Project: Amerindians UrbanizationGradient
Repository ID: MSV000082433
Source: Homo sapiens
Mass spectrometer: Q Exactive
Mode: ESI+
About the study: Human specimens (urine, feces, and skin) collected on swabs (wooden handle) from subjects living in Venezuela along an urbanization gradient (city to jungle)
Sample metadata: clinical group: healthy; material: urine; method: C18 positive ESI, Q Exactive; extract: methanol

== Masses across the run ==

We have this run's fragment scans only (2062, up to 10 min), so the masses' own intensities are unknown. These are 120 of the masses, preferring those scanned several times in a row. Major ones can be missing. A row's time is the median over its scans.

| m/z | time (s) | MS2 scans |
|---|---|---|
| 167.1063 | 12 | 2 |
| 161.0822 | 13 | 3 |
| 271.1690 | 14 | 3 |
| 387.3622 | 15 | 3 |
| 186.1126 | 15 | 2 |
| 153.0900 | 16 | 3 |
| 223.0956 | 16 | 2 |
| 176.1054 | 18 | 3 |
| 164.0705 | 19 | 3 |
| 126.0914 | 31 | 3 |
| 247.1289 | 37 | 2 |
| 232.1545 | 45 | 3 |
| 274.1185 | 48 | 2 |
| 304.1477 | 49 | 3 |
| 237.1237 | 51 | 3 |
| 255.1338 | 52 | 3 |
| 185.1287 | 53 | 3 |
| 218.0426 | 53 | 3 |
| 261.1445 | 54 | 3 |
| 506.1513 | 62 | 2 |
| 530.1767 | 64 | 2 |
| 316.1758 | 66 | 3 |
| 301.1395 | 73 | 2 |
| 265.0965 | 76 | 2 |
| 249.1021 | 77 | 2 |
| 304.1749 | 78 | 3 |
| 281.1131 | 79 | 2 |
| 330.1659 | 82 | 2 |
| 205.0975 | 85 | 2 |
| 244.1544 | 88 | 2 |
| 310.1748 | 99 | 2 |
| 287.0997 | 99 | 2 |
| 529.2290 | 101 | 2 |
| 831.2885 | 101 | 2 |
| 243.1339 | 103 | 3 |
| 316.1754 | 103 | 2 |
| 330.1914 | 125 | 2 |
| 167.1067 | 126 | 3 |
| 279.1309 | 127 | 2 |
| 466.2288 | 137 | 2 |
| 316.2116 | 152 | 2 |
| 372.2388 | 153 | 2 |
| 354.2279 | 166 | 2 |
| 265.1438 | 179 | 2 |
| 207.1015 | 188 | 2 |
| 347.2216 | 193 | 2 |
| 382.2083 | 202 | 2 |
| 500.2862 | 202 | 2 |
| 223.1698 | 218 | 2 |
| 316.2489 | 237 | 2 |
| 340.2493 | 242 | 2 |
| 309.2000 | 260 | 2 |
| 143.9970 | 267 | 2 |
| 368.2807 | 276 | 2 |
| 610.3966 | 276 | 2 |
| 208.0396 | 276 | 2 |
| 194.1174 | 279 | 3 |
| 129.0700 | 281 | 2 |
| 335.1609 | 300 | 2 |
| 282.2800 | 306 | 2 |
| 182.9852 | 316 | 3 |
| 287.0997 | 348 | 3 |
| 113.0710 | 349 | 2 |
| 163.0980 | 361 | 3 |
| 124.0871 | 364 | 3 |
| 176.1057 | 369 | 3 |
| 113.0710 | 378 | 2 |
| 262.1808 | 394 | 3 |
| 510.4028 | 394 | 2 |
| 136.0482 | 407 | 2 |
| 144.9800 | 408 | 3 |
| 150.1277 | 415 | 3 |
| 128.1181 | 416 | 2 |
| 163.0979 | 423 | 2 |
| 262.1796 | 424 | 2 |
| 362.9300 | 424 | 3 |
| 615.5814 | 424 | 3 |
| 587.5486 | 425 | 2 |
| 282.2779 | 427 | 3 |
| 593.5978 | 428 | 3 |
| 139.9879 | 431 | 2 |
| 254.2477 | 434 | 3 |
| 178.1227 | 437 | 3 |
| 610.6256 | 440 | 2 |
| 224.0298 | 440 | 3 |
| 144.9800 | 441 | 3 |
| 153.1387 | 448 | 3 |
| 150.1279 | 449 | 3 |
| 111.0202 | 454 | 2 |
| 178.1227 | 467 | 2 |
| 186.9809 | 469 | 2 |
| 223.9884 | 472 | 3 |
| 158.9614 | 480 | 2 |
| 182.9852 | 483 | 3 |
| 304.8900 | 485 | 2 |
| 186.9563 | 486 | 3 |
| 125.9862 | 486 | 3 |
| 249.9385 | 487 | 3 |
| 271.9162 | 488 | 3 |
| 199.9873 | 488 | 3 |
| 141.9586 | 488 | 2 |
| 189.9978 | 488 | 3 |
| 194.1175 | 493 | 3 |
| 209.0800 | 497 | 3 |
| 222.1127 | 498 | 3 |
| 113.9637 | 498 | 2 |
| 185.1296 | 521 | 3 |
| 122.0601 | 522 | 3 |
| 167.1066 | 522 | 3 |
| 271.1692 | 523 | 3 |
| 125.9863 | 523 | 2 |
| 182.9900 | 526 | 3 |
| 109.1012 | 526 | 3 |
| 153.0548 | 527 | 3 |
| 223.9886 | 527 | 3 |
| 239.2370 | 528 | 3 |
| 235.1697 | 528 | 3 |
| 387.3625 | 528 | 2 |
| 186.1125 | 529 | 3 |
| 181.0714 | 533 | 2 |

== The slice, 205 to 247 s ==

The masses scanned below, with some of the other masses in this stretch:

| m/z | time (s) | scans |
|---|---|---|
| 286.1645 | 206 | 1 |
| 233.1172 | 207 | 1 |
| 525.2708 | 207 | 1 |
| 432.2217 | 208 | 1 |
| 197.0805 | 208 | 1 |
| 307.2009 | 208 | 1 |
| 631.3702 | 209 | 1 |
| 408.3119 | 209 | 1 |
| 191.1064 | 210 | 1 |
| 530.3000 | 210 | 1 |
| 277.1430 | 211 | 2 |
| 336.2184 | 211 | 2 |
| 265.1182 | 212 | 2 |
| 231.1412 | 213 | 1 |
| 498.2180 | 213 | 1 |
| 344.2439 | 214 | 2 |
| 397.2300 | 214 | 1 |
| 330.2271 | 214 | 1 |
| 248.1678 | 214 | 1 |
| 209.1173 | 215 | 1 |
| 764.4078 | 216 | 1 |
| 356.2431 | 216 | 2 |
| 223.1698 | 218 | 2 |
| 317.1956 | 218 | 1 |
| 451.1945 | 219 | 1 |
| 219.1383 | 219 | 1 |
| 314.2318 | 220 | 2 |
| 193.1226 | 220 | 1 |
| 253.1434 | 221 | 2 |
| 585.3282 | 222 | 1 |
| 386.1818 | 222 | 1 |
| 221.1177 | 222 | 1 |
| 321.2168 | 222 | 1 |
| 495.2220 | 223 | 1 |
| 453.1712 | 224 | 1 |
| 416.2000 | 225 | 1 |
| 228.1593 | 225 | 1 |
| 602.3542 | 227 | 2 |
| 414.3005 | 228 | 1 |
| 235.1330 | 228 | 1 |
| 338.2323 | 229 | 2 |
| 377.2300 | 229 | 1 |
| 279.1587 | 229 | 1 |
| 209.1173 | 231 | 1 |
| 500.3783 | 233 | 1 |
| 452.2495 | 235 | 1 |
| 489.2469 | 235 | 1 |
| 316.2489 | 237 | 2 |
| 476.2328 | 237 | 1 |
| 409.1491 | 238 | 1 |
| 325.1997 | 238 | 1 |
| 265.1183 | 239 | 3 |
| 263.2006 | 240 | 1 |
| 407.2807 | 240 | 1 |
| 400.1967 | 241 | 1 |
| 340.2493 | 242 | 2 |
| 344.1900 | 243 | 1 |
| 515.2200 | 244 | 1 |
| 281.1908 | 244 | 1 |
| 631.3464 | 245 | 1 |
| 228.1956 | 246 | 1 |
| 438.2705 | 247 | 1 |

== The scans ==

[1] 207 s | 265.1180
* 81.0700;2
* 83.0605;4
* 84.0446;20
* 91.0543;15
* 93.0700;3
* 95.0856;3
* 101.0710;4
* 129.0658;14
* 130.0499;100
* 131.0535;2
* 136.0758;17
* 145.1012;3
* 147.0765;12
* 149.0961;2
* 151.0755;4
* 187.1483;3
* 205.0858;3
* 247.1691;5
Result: Neutral formula C13H16N2O4 ([M+H]+); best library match Phenylacetylglutamine, SMILES NC(=O)CCC(NC(=O)Cc1ccccc1)C(=O)O. (Carboxylic acids and derivatives).
Peaks: m/z 147.0765 C5H11N2O3+ from *NC(CCC(N)=O)C(=O)O; m/z 136.0758 C8H10NO+ from *NC(=O)Cc1ccccc1; m/z 130.0499 C5H8NO3+ from *C(CCC(N)=O)C(=O)O; m/z 129.0658 C5H9N2O2+; m/z 101.0710 C4H9N2O+; m/z 91.0543 C7H7+ benzyl/tropylium; m/z 84.0446 C4H6NO+; m/z 83.0605 C4H7N2+

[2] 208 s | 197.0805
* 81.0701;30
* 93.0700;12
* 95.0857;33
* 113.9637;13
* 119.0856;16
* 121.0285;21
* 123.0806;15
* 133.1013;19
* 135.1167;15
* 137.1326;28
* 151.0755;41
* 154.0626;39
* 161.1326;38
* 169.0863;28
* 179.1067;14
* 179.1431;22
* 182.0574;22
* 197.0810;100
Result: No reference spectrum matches. Formula: undetermined. Neutral losses: CO to 169.0863, CH2O2 to 151.0755, C2H2O3 to 123.0806. Small ions: 119.0856 C9H11+, 95.0857 C7H11+, 93.0700 C7H9+, 81.0701 C6H9+.

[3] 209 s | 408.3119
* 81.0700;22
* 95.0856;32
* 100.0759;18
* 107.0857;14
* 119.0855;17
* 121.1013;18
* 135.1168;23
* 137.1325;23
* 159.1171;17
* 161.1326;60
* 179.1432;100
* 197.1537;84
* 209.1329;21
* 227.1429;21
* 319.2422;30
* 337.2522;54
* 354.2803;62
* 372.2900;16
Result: C24H42NO4+; most likely C24H41NO4 as [M+H]+. No structure assigned. Class: Steroids and steroid derivatives.
Possible structures (probability): 25% CC(CCC(N)=O)C1CCC2C3C(O)CC4CC(O)CCC4(C)C3CC(O)C12C as [M+H]+; 5% Apocholic acid, CC(CCC(=O)O)C1CCC2=C3CCC4CC(O)CCC4(C)C3CC(O)C21C as [M+NH4]+; 4% 3a,7k-chenodeoxy-cholic-acid, CC(CCC(=O)O)C1CCC2C3C(=O)CC4CC(O)CCC4(C)C3CCC12C as [M+NH4]+; 66% other
Peaks: m/z 372.2900 C24H38NO2+; m/z 354.2803 C24H36NO+; m/z 337.2522 C24H33O+; m/z 319.2422 C24H31+; m/z 209.1329 C16H17+; m/z 197.1537 C12H21O2+; m/z 179.1432 C12H19O+; m/z 161.1326 C12H17+; m/z 159.1171 C12H15+; m/z 137.1325 C10H17+; m/z 135.1168 C10H15+; m/z 121.1013 C9H13+; m/z 119.0855 C9H11+; m/z 107.0857 C8H11+; m/z 100.0759 C5H10NO+; m/z 95.0856 C7H11+; m/z 81.0700 C6H9+

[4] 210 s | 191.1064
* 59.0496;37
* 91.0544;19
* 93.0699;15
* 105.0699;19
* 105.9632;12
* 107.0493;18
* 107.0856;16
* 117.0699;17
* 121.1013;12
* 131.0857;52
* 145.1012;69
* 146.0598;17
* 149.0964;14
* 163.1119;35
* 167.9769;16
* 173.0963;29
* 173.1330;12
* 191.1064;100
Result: The ion is C12H15O2+.
Peaks: m/z 191.1064 C12H15O2+ precursor; m/z 173.0963 C12H13O+; m/z 163.1119 C11H15O+; m/z 149.0964 C10H13O+; m/z 145.1012 C11H13+; m/z 131.0857 C10H11+; m/z 121.1013 C9H13+; m/z 117.0699 C9H9+; m/z 107.0856 C8H11+; m/z 107.0493 C7H7O+; m/z 105.0699 C8H9+; m/z 93.0699 C7H9+; m/z 91.0544 C7H7+; m/z 59.0496 C3H7O+

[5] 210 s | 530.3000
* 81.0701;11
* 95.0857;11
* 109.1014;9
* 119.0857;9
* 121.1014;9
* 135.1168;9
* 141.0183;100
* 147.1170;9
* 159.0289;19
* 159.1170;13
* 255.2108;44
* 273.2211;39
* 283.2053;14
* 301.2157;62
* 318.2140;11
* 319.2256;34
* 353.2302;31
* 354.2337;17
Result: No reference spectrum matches. Formula: undetermined. Small ions: 159.1170 C12H15+, 147.1170 C11H15+, 135.1168 C10H15+, 121.1014 C9H13+, 119.0857 C9H11+, 109.1014 C8H13+, 95.0857 C7H11+, 81.0701 C6H9+.

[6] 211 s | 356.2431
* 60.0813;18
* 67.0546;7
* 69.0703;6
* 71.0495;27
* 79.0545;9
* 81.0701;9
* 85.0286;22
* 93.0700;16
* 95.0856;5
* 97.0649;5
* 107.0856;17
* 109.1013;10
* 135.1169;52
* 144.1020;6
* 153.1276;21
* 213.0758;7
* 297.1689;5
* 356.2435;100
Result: CAR 12:2;O, C19H33NO5, [M+H]+; acylcarnitine by its class-specific fragments. Only the carbons, unsaturation and extra oxygens of the chain are known.
Peaks: m/z 356.2435 C19H34NO5+ precursor; m/z 297.1689 C16H25O5+; m/z 213.0758 C10H13O5+; m/z 153.1276 C10H17O+; m/z 144.1020 C7H14NO2+; m/z 135.1169 C10H15+; m/z 109.1013 C8H13+; m/z 107.0856 C8H11+; m/z 97.0649 C6H9O+; m/z 95.0856 C7H11+; m/z 93.0700 C7H9+; m/z 85.0286 C4H5O2+; m/z 81.0701 C6H9+; m/z 79.0545 C6H7+; m/z 71.0495 C4H7O+; m/z 69.0703 C5H9+; m/z 67.0546 C5H7+; m/z 60.0813 C3H10N+

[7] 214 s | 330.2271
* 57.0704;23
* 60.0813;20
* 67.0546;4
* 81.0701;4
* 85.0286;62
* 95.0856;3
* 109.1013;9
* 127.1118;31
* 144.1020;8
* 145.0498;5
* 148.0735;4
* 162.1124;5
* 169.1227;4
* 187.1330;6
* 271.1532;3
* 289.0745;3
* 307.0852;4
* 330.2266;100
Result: Level 3: CAR 10:1;O | C17H31NO5 | [M+H]+. Only the carbons, unsaturation and extra oxygens of the chain are known.
Peaks: m/z 330.2266 C17H32NO5+ precursor; m/z 271.1532 C14H23O5+; m/z 187.1330 C10H19O3+; m/z 169.1227 C10H17O2+; m/z 162.1124 C7H16NO3+; m/z 145.0498 C6H9O4+; m/z 144.1020 C7H14NO2+; m/z 127.1118 C8H15O+; m/z 109.1013 C8H13+; m/z 95.0856 C7H11+; m/z 85.0286 C4H5O2+; m/z 81.0701 C6H9+; m/z 67.0546 C5H7+; m/z 60.0813 C3H10N+; m/z 57.0704 C4H9+

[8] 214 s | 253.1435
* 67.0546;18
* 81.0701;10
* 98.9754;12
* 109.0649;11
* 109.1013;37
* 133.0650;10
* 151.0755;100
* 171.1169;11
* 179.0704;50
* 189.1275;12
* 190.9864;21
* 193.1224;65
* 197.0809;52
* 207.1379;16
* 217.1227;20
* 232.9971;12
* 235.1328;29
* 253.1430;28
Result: The ion is C14H21O4+.
Peaks: m/z 253.1430 C14H21O4+ precursor; m/z 235.1328 C14H19O3+; m/z 217.1227 C14H17O2+; m/z 207.1379 C13H19O2+; m/z 197.0809 C10H13O4+; m/z 193.1224 C12H17O2+; m/z 189.1275 C13H17O+; m/z 179.0704 C10H11O3+; m/z 171.1169 C13H15+; m/z 151.0755 C9H11O2+; m/z 133.0650 C9H9O+; m/z 109.1013 C8H13+; m/z 109.0649 C7H9O+; m/z 81.0701 C6H9+; m/z 67.0546 C5H7+

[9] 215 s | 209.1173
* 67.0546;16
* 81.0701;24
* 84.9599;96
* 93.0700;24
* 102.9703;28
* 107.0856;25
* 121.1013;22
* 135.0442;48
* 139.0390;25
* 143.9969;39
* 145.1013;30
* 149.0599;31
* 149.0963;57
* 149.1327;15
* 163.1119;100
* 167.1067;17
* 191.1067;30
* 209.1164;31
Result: The ion is C12H17O3+.
Peaks: m/z 209.1164 C12H17O3+ precursor; m/z 191.1067 C12H15O2+; m/z 167.1067 C10H15O2+; m/z 163.1119 C11H15O+; m/z 149.0963 C10H13O+; m/z 149.0599 C9H9O2+; m/z 145.1013 C11H13+; m/z 139.0390 C7H7O3+; m/z 135.0442 C8H7O2+; m/z 121.1013 C9H13+; m/z 107.0856 C8H11+; m/z 93.0700 C7H9+; m/z 81.0701 C6H9+; m/z 67.0546 C5H7+

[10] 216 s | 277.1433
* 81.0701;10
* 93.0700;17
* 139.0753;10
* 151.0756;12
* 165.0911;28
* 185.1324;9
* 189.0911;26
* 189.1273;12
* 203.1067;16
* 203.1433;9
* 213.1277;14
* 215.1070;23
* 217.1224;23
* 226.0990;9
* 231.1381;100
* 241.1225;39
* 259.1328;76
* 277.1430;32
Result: C16H21O4+; most likely C16H20O4 as [M+H]+. No structure assigned.
Possible structures (probability): 21% CC1=C(C)C(=O)C(CCC2(C)CCC(=O)O2)=C(C)C1=O as [M+H]+; 16% CC(=CCC1=C(C)C(=O)C(C)=C(C)C1=O)CCC(=O)O as [M+H]+; 7% Tocopheronic acid, CC1=C(C)C(=O)C(CCC(C)(O)CCC(=O)O)=C(C)C1=O as [M+H-H2O]+; 56% other
Peaks: m/z 277.1430 C16H21O4+ precursor; m/z 259.1328 C16H19O3+; m/z 241.1225 C16H17O2+; m/z 231.1381 C15H19O2+; m/z 217.1224 C14H17O2+; m/z 215.1070 C14H15O2+; m/z 213.1277 C15H17O+; m/z 203.1433 C14H19O+; m/z 203.1067 C13H15O2+; m/z 189.1273 C13H17O+; m/z 189.0911 C12H13O2+; m/z 185.1324 C14H17+; m/z 165.0911 C10H13O2+; m/z 151.0756 C9H11O2+; m/z 139.0753 C8H11O2+; m/z 93.0700 C7H9+; m/z 81.0701 C6H9+

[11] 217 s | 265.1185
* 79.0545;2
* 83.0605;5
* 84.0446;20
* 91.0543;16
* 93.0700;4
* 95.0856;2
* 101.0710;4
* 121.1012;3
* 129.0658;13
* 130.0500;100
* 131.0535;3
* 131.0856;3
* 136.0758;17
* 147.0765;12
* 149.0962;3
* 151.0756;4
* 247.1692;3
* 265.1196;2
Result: [M+H]+ of Phenylacetylglutamine (C13H16N2O4); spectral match. NC(=O)CCC(NC(=O)Cc1ccccc1)C(=O)O. Compound class: Organic acids and derivatives > Carboxylic acids and derivatives.
Peaks: m/z 265.1196 C13H17N2O4+ precursor; m/z 147.0765 C5H11N2O3+ from *NC(CCC(N)=O)C(=O)O; m/z 136.0758 C8H10NO+ from *NC(=O)Cc1ccccc1; m/z 130.0500 C5H8NO3+ from *C(CCC(N)=O)C(=O)O; m/z 129.0658 C5H9N2O2+; m/z 101.0710 C4H9N2O+; m/z 91.0543 C7H7+ benzyl/tropylium; m/z 84.0446 C4H6NO+; m/z 83.0605 C4H7N2+

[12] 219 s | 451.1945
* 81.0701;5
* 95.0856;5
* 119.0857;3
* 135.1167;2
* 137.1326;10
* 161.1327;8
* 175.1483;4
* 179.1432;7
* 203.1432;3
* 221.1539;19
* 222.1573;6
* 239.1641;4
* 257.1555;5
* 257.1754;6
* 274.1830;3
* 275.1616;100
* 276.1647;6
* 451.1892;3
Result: Ion formula probably C21H32NaO9+.
Peaks: m/z 451.1892 C21H32NaO9+ precursor; m/z 275.1616 C15H24NaO3+; m/z 257.1754 C14H25O4+; m/z 221.1539 C14H21O2+; m/z 179.1432 C12H19O+; m/z 161.1327 C12H17+; m/z 137.1326 C10H17+; m/z 95.0856 C7H11+; m/z 81.0701 C6H9+

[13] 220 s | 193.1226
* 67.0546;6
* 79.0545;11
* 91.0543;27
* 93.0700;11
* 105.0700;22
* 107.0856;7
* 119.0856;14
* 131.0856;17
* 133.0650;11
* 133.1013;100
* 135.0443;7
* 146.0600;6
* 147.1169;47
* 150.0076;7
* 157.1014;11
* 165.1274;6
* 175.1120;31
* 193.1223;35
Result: The ion is C12H17O2+.
Peaks: m/z 193.1223 C12H17O2+ precursor; m/z 175.1120 C12H15O+; m/z 165.1274 C11H17O+; m/z 157.1014 C12H13+; m/z 147.1169 C11H15+; m/z 135.0443 C8H7O2+; m/z 133.1013 C10H13+; m/z 133.0650 C9H9O+; m/z 131.0856 C10H11+; m/z 119.0856 C9H11+; m/z 107.0856 C8H11+; m/z 105.0700 C8H9+; m/z 93.0700 C7H9+; m/z 91.0543 C7H7+; m/z 79.0545 C6H7+; m/z 67.0546 C5H7+

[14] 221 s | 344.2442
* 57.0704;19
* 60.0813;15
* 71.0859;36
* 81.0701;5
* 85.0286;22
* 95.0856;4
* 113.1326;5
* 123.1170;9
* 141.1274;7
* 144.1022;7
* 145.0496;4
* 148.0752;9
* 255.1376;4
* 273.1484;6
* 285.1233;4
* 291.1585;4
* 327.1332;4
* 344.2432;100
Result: CAR 11:1;O, C18H33NO5, [M+H]+; acylcarnitine by its class-specific fragments. The places of the oxygens and of any double bond are not determined.
Peaks: m/z 344.2432 C18H34NO5+ precursor; m/z 148.0752 C9H10NO+; m/z 145.0496 C6H9O4+; m/z 144.1022 C7H14NO2+; m/z 141.1274 C9H17O+; m/z 123.1170 C9H15+; m/z 113.1326 C8H17+; m/z 95.0856 C7H11+; m/z 85.0286 C4H5O2+; m/z 81.0701 C6H9+; m/z 71.0859 C5H11+; m/z 60.0813 C3H10N+; m/z 57.0704 C4H9+

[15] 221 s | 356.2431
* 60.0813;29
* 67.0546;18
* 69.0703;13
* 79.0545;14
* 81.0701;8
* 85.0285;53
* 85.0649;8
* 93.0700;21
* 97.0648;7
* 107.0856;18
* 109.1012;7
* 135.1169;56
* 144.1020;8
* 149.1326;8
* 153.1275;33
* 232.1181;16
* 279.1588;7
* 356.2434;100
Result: Level 3: CAR 12:2;O | C19H33NO5 | [M+H]+. The places of the oxygens and of any double bond are not determined.
Peaks: m/z 356.2434 C19H34NO5+ precursor; m/z 279.1588 C16H23O4+; m/z 232.1181 C10H18NO5+; m/z 153.1275 C10H17O+; m/z 149.1326 C11H17+; m/z 144.1020 C7H14NO2+; m/z 135.1169 C10H15+; m/z 109.1012 C8H13+; m/z 107.0856 C8H11+; m/z 97.0648 C6H9O+; m/z 93.0700 C7H9+; m/z 85.0649 C5H9O+; m/z 85.0285 C4H5O2+; m/z 81.0701 C6H9+; m/z 79.0545 C6H7+; m/z 69.0703 C5H9+; m/z 67.0546 C5H7+; m/z 60.0813 C3H10N+

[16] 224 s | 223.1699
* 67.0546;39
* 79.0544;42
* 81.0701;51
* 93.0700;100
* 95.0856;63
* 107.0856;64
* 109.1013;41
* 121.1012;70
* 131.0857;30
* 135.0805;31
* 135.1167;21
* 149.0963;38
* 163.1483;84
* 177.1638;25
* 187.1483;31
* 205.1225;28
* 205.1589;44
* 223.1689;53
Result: The ion is C14H23O2+.
Peaks: m/z 223.1689 C14H23O2+ precursor; m/z 205.1589 C14H21O+; m/z 187.1483 C14H19+; m/z 177.1638 C13H21+; m/z 163.1483 C12H19+; m/z 149.0963 C10H13O+; m/z 135.1167 C10H15+; m/z 135.0805 C9H11O+; m/z 121.1012 C9H13+; m/z 109.1013 C8H13+; m/z 107.0856 C8H11+; m/z 95.0856 C7H11+; m/z 93.0700 C7H9+; m/z 81.0701 C6H9+; m/z 79.0544 C6H7+; m/z 67.0546 C5H7+

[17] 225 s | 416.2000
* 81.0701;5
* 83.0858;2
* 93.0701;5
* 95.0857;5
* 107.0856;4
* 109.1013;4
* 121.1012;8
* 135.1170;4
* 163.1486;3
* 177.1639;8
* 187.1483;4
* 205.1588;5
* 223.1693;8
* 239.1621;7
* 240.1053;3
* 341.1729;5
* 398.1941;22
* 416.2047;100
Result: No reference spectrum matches. Formula: undetermined. Small ions: 163.1486 C12H19+, 135.1170 C10H15+, 121.1012 C9H13+, 109.1013 C8H13+, 107.0856 C8H11+, 95.0857 C7H11+, 93.0701 C7H9+, 83.0858 C6H11+, 81.0701 C6H9+.

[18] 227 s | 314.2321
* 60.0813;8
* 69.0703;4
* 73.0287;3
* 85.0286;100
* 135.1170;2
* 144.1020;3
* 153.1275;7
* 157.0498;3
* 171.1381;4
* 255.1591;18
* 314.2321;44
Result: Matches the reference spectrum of CAR 10:1: C17H32NO4, ion [M]+. Double-bond position and branching are not determined. Compound class: acylcarnitine.
Peaks: m/z 314.2321 C17H32NO4+ precursor; m/z 255.1591 C14H23O4+; m/z 153.1275 C10H17O+; m/z 135.1170 C10H15+; m/z 85.0286 C4H5O2+; m/z 60.0813 C3H10N+

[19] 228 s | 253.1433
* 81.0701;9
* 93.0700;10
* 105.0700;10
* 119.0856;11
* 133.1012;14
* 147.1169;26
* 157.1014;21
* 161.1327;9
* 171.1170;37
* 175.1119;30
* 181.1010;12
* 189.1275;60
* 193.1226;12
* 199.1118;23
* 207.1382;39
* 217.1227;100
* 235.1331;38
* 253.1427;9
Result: The ion is C14H21O4+.
Peaks: m/z 253.1427 C14H21O4+ precursor; m/z 235.1331 C14H19O3+; m/z 217.1227 C14H17O2+; m/z 207.1382 C13H19O2+; m/z 199.1118 C14H15O+; m/z 193.1226 C12H17O2+; m/z 189.1275 C13H17O+; m/z 181.1010 C14H13+; m/z 175.1119 C12H15O+; m/z 171.1170 C13H15+; m/z 161.1327 C12H17+; m/z 157.1014 C12H13+; m/z 147.1169 C11H15+; m/z 133.1012 C10H13+; m/z 119.0856 C9H11+; m/z 105.0700 C8H9+; m/z 93.0700 C7H9+; m/z 81.0701 C6H9+

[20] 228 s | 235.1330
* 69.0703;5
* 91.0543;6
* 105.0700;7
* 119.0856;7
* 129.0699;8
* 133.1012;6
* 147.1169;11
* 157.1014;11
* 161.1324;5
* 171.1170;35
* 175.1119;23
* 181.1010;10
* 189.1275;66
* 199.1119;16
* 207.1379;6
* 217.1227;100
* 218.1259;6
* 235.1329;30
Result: The ion is C14H19O3+.
Peaks: m/z 235.1329 C14H19O3+ precursor; m/z 217.1227 C14H17O2+; m/z 207.1379 C13H19O2+; m/z 199.1119 C14H15O+; m/z 189.1275 C13H17O+; m/z 181.1010 C14H13+; m/z 175.1119 C12H15O+; m/z 171.1170 C13H15+; m/z 161.1324 C12H17+; m/z 157.1014 C12H13+; m/z 147.1169 C11H15+; m/z 133.1012 C10H13+; m/z 129.0699 C10H9+; m/z 119.0856 C9H11+; m/z 105.0700 C8H9+; m/z 91.0543 C7H7+; m/z 69.0703 C5H9+

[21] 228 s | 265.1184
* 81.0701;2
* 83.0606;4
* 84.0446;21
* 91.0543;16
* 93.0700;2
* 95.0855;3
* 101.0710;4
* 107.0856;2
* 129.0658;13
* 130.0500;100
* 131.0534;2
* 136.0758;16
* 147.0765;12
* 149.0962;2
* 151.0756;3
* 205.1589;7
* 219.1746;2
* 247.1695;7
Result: Putatively Phenylacetylglutamine (C13H16N2O4, [M+H]+): c1(CC(=O)NC(CCC(N)=O)C(=O)O)ccccc1 No standard was run, so an isomer is possible. Belongs to Carboxylic acids and derivatives.
Peaks: m/z 147.0765 C5H11N2O3+ from *NC(CCC(N)=O)C(=O)O; m/z 136.0758 C8H10NO+ from *NC(=O)Cc1ccccc1; m/z 130.0500 C5H8NO3+ from *C(CCC(N)=O)C(=O)O; m/z 129.0658 C5H9N2O2+; m/z 101.0710 C4H9N2O+; m/z 91.0543 C7H7+ benzyl/tropylium; m/z 84.0446 C4H6NO+; m/z 83.0606 C4H7N2+

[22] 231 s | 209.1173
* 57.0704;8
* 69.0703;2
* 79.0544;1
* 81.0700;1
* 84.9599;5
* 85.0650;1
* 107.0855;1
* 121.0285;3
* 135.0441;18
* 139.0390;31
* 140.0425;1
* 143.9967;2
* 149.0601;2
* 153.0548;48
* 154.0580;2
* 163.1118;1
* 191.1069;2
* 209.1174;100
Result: The ion is C12H17O3+.
Peaks: m/z 209.1174 C12H17O3+ precursor; m/z 153.0548 C8H9O3+; m/z 139.0390 C7H7O3+; m/z 135.0441 C8H7O2+; m/z 121.0285 C7H5O2+; m/z 57.0704 C4H9+

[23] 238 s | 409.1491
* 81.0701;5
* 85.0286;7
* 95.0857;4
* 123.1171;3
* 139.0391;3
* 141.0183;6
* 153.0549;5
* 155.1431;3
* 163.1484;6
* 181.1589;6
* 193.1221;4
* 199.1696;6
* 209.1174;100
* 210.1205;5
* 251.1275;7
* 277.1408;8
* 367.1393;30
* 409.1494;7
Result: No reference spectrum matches. Formula: undetermined. Neutral losses: C2H2O to 367.1393. Small ions: 163.1484 C12H19+, 85.0286 C4H5O2+.

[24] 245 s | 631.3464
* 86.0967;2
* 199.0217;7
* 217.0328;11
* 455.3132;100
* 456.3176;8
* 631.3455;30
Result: C33H52NaO10+; most likely C33H52O10 as [M+Na]+. No structure assigned. Class: Steroids and steroid derivatives.
Peaks: m/z 631.3455 C33H52NaO10+ precursor; m/z 455.3132 C27H44NaO4+; m/z 217.0328 C6H10NaO7+; m/z 199.0217 C6H8NaO6+

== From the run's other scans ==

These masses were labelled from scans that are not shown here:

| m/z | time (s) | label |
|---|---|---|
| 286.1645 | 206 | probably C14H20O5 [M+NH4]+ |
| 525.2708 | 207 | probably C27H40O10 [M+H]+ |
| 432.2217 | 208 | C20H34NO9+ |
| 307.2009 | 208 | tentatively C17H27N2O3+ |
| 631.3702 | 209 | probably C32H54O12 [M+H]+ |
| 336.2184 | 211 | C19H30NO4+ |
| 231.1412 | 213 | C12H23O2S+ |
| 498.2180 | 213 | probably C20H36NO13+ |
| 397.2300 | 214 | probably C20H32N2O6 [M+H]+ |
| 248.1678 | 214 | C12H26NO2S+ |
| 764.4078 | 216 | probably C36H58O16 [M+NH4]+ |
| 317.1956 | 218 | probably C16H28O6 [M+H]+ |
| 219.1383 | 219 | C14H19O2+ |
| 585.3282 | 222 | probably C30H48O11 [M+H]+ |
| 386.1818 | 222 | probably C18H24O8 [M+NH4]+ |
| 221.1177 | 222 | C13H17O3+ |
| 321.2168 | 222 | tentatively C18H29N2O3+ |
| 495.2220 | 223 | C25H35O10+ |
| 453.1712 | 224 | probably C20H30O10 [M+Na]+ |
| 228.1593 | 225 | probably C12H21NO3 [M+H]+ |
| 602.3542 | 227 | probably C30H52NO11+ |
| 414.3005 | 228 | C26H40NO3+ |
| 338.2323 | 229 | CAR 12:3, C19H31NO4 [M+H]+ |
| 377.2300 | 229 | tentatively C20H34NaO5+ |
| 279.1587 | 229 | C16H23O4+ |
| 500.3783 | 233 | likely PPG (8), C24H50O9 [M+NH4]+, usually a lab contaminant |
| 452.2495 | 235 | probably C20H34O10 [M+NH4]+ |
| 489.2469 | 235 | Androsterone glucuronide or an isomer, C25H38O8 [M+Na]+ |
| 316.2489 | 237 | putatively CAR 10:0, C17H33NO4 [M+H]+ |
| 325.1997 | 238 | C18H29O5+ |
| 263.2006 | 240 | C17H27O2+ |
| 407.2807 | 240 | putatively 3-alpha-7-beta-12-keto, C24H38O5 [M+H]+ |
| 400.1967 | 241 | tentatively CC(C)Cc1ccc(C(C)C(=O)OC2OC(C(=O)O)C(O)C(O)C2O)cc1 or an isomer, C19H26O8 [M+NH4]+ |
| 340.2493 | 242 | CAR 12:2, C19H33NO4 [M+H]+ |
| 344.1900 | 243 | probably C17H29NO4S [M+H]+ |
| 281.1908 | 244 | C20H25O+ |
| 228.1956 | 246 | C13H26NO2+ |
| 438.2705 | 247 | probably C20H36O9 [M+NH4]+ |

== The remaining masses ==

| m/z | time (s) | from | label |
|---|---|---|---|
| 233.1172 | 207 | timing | probably [M+H-2H2O]+ of the molecule that gives 286.1645 (C14H20O5) |
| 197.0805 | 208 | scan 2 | unknown |
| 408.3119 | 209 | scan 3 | probably C24H41NO4 [M+H]+ |
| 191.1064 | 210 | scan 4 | C12H15O2+ |
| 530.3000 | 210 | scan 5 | unknown |
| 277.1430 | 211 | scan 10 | probably C16H20O4 [M+H]+ |
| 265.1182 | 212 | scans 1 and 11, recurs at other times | putatively Phenylacetylglutamine, C13H16N2O4 [M+H]+ (perhaps background, or a peak's tail) |
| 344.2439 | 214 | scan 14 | CAR 11:1;O, C18H33NO5 [M+H]+ |
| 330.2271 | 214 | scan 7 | CAR 10:1;O, C17H31NO5 [M+H]+ |
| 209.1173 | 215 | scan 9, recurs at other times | C12H17O3+ (perhaps background, or a peak's tail) |
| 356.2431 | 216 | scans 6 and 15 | CAR 12:2;O, C19H33NO5 [M+H]+ |
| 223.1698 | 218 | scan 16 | C14H23O2+ |
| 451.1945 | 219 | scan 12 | tentatively C21H32NaO9+ |
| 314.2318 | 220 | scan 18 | putatively CAR 10:1, C17H32NO4 [M]+ |
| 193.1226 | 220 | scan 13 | C12H17O2+ |
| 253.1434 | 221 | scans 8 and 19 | C14H21O4+ |
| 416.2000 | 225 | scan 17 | unknown |
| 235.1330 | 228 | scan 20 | C14H19O3+ |
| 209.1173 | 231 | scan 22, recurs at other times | C12H17O3+ (perhaps background, or a peak's tail) |
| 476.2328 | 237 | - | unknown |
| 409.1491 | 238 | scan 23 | unknown |
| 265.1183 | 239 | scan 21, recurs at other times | putatively Phenylacetylglutamine, C13H16N2O4 [M+H]+ (perhaps background, or a peak's tail) |
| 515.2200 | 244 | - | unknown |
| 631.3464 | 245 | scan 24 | probably C33H52O10 [M+Na]+ |

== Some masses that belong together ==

- At 206 s, 2 masses probably come from one molecule, C14H20O5: 286.1645 [M+NH4]+ and 233.1172 [M+H-2H2O]+.